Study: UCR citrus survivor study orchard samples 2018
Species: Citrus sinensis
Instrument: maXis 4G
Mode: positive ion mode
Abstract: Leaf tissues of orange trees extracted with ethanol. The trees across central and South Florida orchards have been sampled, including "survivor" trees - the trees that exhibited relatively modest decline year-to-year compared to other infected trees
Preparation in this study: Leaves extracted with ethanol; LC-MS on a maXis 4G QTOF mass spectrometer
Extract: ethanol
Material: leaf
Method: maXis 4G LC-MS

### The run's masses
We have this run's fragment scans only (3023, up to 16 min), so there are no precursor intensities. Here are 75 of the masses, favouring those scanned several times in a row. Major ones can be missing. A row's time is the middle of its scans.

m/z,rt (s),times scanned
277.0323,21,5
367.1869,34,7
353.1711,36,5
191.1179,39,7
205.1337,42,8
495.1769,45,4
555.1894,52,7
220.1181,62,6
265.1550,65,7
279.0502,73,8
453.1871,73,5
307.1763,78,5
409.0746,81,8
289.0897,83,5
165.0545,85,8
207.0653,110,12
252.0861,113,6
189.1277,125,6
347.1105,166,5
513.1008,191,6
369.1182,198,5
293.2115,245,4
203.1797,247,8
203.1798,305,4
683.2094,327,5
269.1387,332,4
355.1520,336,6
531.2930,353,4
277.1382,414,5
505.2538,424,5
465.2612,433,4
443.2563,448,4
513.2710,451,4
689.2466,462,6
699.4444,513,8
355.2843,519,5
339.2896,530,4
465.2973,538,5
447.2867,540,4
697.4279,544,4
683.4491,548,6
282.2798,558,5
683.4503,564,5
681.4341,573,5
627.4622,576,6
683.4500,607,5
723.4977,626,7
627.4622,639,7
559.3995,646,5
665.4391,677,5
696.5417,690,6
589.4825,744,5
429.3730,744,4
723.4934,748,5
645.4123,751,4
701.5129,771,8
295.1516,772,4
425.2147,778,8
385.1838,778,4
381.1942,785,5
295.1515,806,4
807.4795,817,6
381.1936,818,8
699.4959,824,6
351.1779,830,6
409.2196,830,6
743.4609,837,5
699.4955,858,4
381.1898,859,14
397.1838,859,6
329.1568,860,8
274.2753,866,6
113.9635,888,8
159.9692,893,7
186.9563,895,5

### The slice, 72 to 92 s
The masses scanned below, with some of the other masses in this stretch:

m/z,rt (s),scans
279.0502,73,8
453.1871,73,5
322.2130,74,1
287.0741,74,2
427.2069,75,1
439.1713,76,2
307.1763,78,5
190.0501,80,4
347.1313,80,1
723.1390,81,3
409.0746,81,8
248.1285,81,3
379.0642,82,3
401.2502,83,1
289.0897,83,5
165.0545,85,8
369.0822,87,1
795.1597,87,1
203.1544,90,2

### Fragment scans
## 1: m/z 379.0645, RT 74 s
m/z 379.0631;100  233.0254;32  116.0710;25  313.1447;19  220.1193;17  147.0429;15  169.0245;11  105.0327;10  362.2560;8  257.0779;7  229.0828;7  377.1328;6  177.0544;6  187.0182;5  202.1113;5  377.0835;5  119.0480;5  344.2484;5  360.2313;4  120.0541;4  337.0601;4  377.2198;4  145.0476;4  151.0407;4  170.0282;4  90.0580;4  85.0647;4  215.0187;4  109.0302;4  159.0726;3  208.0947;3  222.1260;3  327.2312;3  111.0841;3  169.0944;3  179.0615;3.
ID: Ion formula probably C15H16NaO10+. This scan alone may not settle the call.

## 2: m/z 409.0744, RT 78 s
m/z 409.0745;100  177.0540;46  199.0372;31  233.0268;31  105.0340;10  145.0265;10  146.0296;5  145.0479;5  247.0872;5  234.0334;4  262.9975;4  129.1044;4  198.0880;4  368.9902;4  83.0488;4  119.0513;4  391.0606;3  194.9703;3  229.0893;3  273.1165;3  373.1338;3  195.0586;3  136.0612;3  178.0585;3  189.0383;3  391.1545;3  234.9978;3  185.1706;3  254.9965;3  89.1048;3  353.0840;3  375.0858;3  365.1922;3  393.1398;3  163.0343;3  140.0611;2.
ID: Likely formula C16H18O11 ([M+Na]+, ion C16H18NaO11+).
Ranked candidates for C16H18O11 [M+Na]+:
- 0.15 O-Feruloylgalactaric acid, COc1cc(C=CC(=O)OC(C(=O)O)C(O)C(O)C(O)C(=O)O)ccc1O
- 0.85 none of these
Peaks:
- 83.0488 = C5H7O+
- 105.0340 = C7H5O+
- 145.0265 = C7H6NaO2+
- 145.0479 = C4H10NaO4+
- 177.0540 = C10H9O3+
- 189.0383 = C7H9O6+
- 199.0372 = C10H8NaO3+
- 233.0268 = C6H10NaO8+ (C10H8O3 lost)
- 353.0840 = C14H18NaO9+ (C2O2 lost)
- 409.0745 = precursor

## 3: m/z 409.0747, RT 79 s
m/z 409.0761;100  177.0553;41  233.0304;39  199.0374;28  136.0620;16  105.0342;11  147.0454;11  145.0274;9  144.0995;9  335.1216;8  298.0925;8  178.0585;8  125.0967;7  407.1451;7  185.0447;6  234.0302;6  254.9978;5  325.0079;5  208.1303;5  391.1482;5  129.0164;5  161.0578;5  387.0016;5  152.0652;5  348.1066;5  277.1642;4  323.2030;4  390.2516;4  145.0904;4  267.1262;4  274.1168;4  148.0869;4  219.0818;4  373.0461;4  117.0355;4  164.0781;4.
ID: Likely formula C16H18O11 ([M+Na]+, ion C16H18NaO11+).

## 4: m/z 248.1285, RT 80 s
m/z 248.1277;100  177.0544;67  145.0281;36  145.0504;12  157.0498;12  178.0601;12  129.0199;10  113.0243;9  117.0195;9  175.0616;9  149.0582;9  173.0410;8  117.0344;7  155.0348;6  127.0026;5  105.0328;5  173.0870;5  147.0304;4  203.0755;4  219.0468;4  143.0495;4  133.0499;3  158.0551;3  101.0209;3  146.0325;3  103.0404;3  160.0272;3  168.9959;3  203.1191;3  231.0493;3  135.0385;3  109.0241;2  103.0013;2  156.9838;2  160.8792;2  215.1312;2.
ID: Likely formula C14H17NO3 ([M+H]+, ion C14H18NO3+).
Ranked candidates for C14H17NO3 [M+H]+:
- 0.14 COc1cc(C=CC(=O)N2CCCC2)ccc1O
- 0.04 COc1ccc(C=CC(=O)N2CCCC2)cc1O
- 0.82 none of these
Peaks:
- 105.0328 = C7H5O+ (C7H13NO2 lost)
- 117.0344 = C8H5O+ (C6H13NO2 lost)
- 143.0495 = C10H7O+ (C4H11NO2 lost)
- 145.0281 = C9H5O2+ (C5H13NO lost)
- 177.0544 = C10H9O3+ (C4H9N lost)
- 248.1277 = precursor

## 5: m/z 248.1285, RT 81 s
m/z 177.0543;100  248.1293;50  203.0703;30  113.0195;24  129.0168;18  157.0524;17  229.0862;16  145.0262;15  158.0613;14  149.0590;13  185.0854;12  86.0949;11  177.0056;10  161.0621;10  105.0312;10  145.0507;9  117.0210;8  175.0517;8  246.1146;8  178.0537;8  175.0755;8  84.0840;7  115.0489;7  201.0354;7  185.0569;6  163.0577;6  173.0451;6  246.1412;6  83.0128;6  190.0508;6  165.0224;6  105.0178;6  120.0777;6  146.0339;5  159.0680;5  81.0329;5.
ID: Likely formula C14H17NO3 ([M+H]+, ion C14H18NO3+).
Ranked candidates for C14H17NO3 [M+H]+:
- 0.06 3,4-Methylenedioxy-alpha-pyrrolidinopropiophenone, CC(C(=O)c1ccc2c(c1)OCO2)N1CCCC1
- 0.04 COc1cc(C=CC(=O)N2CCCC2)ccc1O
- 0.90 none of these
Peaks:
- 81.0329 = C5H5O+ (C9H13NO2 lost)
- 83.0128 = C4H3O2+ (C10H15NO lost)
- 149.0590 = C9H9O2+ (C5H9NO lost)
- 157.0524 = C10H7NO+•
- 175.0755 = C11H11O2+ (C3H7NO lost)
- 177.0543 = C10H9O3+ (C4H9N lost)
- 203.0703 = C12H11O3+ (C2H7N lost)
- 248.1293 = precursor

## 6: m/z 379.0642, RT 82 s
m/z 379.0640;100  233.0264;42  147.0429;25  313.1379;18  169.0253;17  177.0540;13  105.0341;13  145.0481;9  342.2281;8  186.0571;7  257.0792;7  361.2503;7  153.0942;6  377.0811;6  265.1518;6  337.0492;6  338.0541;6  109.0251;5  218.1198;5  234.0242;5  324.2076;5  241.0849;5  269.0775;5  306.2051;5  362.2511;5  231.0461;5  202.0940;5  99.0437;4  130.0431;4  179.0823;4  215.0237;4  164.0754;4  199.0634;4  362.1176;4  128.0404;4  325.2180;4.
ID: Ion formula probably C15H16NaO10+.

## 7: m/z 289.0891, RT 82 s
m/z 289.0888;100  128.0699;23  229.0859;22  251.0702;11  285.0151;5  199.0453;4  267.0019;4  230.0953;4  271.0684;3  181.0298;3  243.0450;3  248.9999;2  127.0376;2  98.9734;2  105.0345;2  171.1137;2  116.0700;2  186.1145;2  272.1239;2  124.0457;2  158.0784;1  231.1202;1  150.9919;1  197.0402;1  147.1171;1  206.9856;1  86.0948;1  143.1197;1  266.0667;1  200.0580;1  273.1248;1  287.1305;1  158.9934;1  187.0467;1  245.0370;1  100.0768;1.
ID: Fragments with one fitting formula: 147.1171 C11H15+, 116.0700 C5H10NO2+. No formula scored well. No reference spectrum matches.

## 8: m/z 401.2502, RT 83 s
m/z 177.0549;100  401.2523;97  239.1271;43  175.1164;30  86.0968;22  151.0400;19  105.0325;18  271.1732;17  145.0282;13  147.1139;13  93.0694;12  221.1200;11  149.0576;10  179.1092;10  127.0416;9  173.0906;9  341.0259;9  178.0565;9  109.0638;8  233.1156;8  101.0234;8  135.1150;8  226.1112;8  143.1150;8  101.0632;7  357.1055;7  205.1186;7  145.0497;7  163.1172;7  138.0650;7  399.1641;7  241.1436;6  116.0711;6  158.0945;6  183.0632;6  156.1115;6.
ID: Fragments with one fitting formula: 145.0497 C6H9O4+, 116.0711 C5H10NO2+, 101.0234 C4H5O3+, 93.0694 C7H9+, 86.0968 C5H12N+. No formula scored well. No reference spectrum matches.

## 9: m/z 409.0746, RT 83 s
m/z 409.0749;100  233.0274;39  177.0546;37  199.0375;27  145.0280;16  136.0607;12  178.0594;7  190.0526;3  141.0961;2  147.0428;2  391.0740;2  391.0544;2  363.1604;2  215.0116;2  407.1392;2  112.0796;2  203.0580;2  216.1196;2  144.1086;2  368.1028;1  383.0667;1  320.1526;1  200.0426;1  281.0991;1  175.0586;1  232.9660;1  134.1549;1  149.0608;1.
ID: [M+Na]+ of C16H18O11; best candidate, uncertain: O-Feruloylgalactaric acid, COc1cc(C=CC(=O)OC(C(=O)O)C(O)C(O)C(O)C(=O)O)ccc1O.
Ranked candidates for C16H18O11 [M+Na]+:
- 0.67 O-Feruloylgalactaric acid, COc1cc(C=CC(=O)OC(C(=O)O)C(O)C(O)C(O)C(=O)O)ccc1O
- 0.33 none of these
Peaks:
- 145.0280 = C9H5O2+
- 177.0546 = C10H9O3+
- 199.0375 = C10H8NaO3+
- 233.0274 = C6H10NaO8+ (C10H8O3 lost)
- 409.0749 = precursor

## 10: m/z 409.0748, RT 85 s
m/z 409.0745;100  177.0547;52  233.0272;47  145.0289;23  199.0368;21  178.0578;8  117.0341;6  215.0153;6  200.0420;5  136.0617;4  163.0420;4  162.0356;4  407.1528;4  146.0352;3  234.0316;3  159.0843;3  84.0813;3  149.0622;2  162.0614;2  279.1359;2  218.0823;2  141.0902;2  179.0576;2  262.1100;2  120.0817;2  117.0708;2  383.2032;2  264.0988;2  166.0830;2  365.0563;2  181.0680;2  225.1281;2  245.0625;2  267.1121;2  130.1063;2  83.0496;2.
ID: [M+Na]+ of C16H18O11, probably O-Feruloylgalactaric acid, COc1cc(C=CC(=O)OC(C(=O)O)C(O)C(O)C(O)C(=O)O)ccc1O.
Ranked candidates for C16H18O11 [M+Na]+:
- 0.82 O-Feruloylgalactaric acid, COc1cc(C=CC(=O)OC(C(=O)O)C(O)C(O)C(O)C(=O)O)ccc1O
- 0.18 none of these
Peaks:
- 117.0341 = C8H5O+
- 145.0289 = C9H5O2+
- 177.0547 = C10H9O3+ feruloyl acylium
- 199.0368 = C10H8NaO3+
- 215.0153 = C6H8NaO7+ (C10H10O4 lost)
- 233.0272 = C6H10NaO8+ (C10H8O3 lost)
- 409.0745 = precursor

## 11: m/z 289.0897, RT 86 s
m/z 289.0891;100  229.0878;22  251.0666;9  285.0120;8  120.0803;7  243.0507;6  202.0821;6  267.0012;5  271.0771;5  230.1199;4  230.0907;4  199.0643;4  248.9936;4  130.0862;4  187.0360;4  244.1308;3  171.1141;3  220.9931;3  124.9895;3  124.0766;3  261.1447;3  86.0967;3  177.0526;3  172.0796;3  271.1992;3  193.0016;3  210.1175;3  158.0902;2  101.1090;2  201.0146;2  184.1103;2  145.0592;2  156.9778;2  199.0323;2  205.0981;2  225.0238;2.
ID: Fragments with one fitting formula: 130.0862 C6H12NO2+, 86.0967 C5H12N+. No formula scored well. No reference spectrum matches.

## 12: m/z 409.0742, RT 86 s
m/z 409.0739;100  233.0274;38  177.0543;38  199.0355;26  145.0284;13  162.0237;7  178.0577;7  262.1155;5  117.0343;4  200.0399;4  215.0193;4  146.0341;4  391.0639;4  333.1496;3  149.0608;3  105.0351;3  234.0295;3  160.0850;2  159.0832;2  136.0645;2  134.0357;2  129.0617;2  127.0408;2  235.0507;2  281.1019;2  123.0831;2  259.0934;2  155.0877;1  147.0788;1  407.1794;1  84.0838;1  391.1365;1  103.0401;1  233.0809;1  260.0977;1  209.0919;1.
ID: [M+Na]+ of C16H18O11, probably O-Feruloylgalactaric acid, COc1cc(C=CC(=O)OC(C(=O)O)C(O)C(O)C(O)C(=O)O)ccc1O. Class: Organooxygen compounds.
Ranked candidates for C16H18O11 [M+Na]+:
- 0.82 O-Feruloylgalactaric acid, COc1cc(C=CC(=O)OC(C(=O)O)C(O)C(O)C(O)C(=O)O)ccc1O
- 0.18 none of these
Peaks:
- 117.0343 = C8H5O+
- 145.0284 = C9H5O2+
- 177.0543 = C10H9O3+ feruloyl acylium
- 199.0355 = C10H8NaO3+
- 215.0193 = C8H7O7+ (C8H11NaO4 lost)
- 233.0274 = C6H10NaO8+ (C10H8O3 lost)
- 259.0934 = C13H16NaO4+ (C3H2O7 lost)
- 281.1019 = C14H17O6+ (C2HNaO5 lost)
- 391.0639 = C16H16NaO10+ (H2O lost)
- 409.0739 = precursor

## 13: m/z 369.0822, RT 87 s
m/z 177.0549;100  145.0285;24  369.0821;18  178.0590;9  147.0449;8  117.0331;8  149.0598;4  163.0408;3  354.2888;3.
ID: Ion formula probably C16H17O10+. This ion alone may not settle the call.
Peaks:
- 117.0331 = C8H5O+
- 145.0285 = C9H5O2+
- 147.0449 = C9H7O2+
- 149.0598 = C9H9O2+
- 177.0549 = C10H9O3+ (C6H8O7 lost)
- 369.0821 = precursor

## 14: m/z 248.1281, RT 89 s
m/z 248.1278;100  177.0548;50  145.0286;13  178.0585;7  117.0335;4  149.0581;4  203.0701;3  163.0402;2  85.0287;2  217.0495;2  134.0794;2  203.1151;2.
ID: Composition C14H18NO3+; not identified further. This scan alone may not settle the call.
Peaks:
- 117.0335 = C8H5O+ (C6H13NO2 lost)
- 145.0286 = C9H5O2+ (C5H13NO lost)
- 177.0548 = C10H9O3+ (C4H9N lost)
- 203.0701 = C12H11O3+ (C2H7N lost)
- 248.1278 = precursor

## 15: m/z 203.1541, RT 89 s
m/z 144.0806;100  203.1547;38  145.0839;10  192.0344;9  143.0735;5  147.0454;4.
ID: Composition C13H19N2+; not identified further. Class: Indoles and derivatives. This scan alone may not settle the call.
Peaks:
- 144.0806 = C10H10N+ (C3H9N lost)
- 203.1547 = precursor

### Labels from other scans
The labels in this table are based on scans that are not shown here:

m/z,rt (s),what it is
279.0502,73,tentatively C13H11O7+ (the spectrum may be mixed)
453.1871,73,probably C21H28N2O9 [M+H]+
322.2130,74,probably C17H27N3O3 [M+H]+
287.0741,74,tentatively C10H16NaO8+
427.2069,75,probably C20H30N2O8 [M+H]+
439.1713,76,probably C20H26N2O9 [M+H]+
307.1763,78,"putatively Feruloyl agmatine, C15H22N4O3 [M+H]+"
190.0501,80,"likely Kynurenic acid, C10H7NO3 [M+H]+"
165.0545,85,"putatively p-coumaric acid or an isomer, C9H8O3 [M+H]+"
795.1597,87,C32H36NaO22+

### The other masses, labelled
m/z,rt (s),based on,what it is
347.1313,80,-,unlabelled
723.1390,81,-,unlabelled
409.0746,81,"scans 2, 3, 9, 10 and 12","likely O-Feruloylgalactaric acid, C16H18O11 [M+Na]+"
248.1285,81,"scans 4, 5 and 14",probably C14H17NO3 [M+H]+
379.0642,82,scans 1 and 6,tentatively C15H16NaO10+
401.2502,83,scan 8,unlabelled
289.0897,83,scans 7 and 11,unlabelled
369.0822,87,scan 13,tentatively C16H17O10+
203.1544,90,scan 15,probably C13H19N2+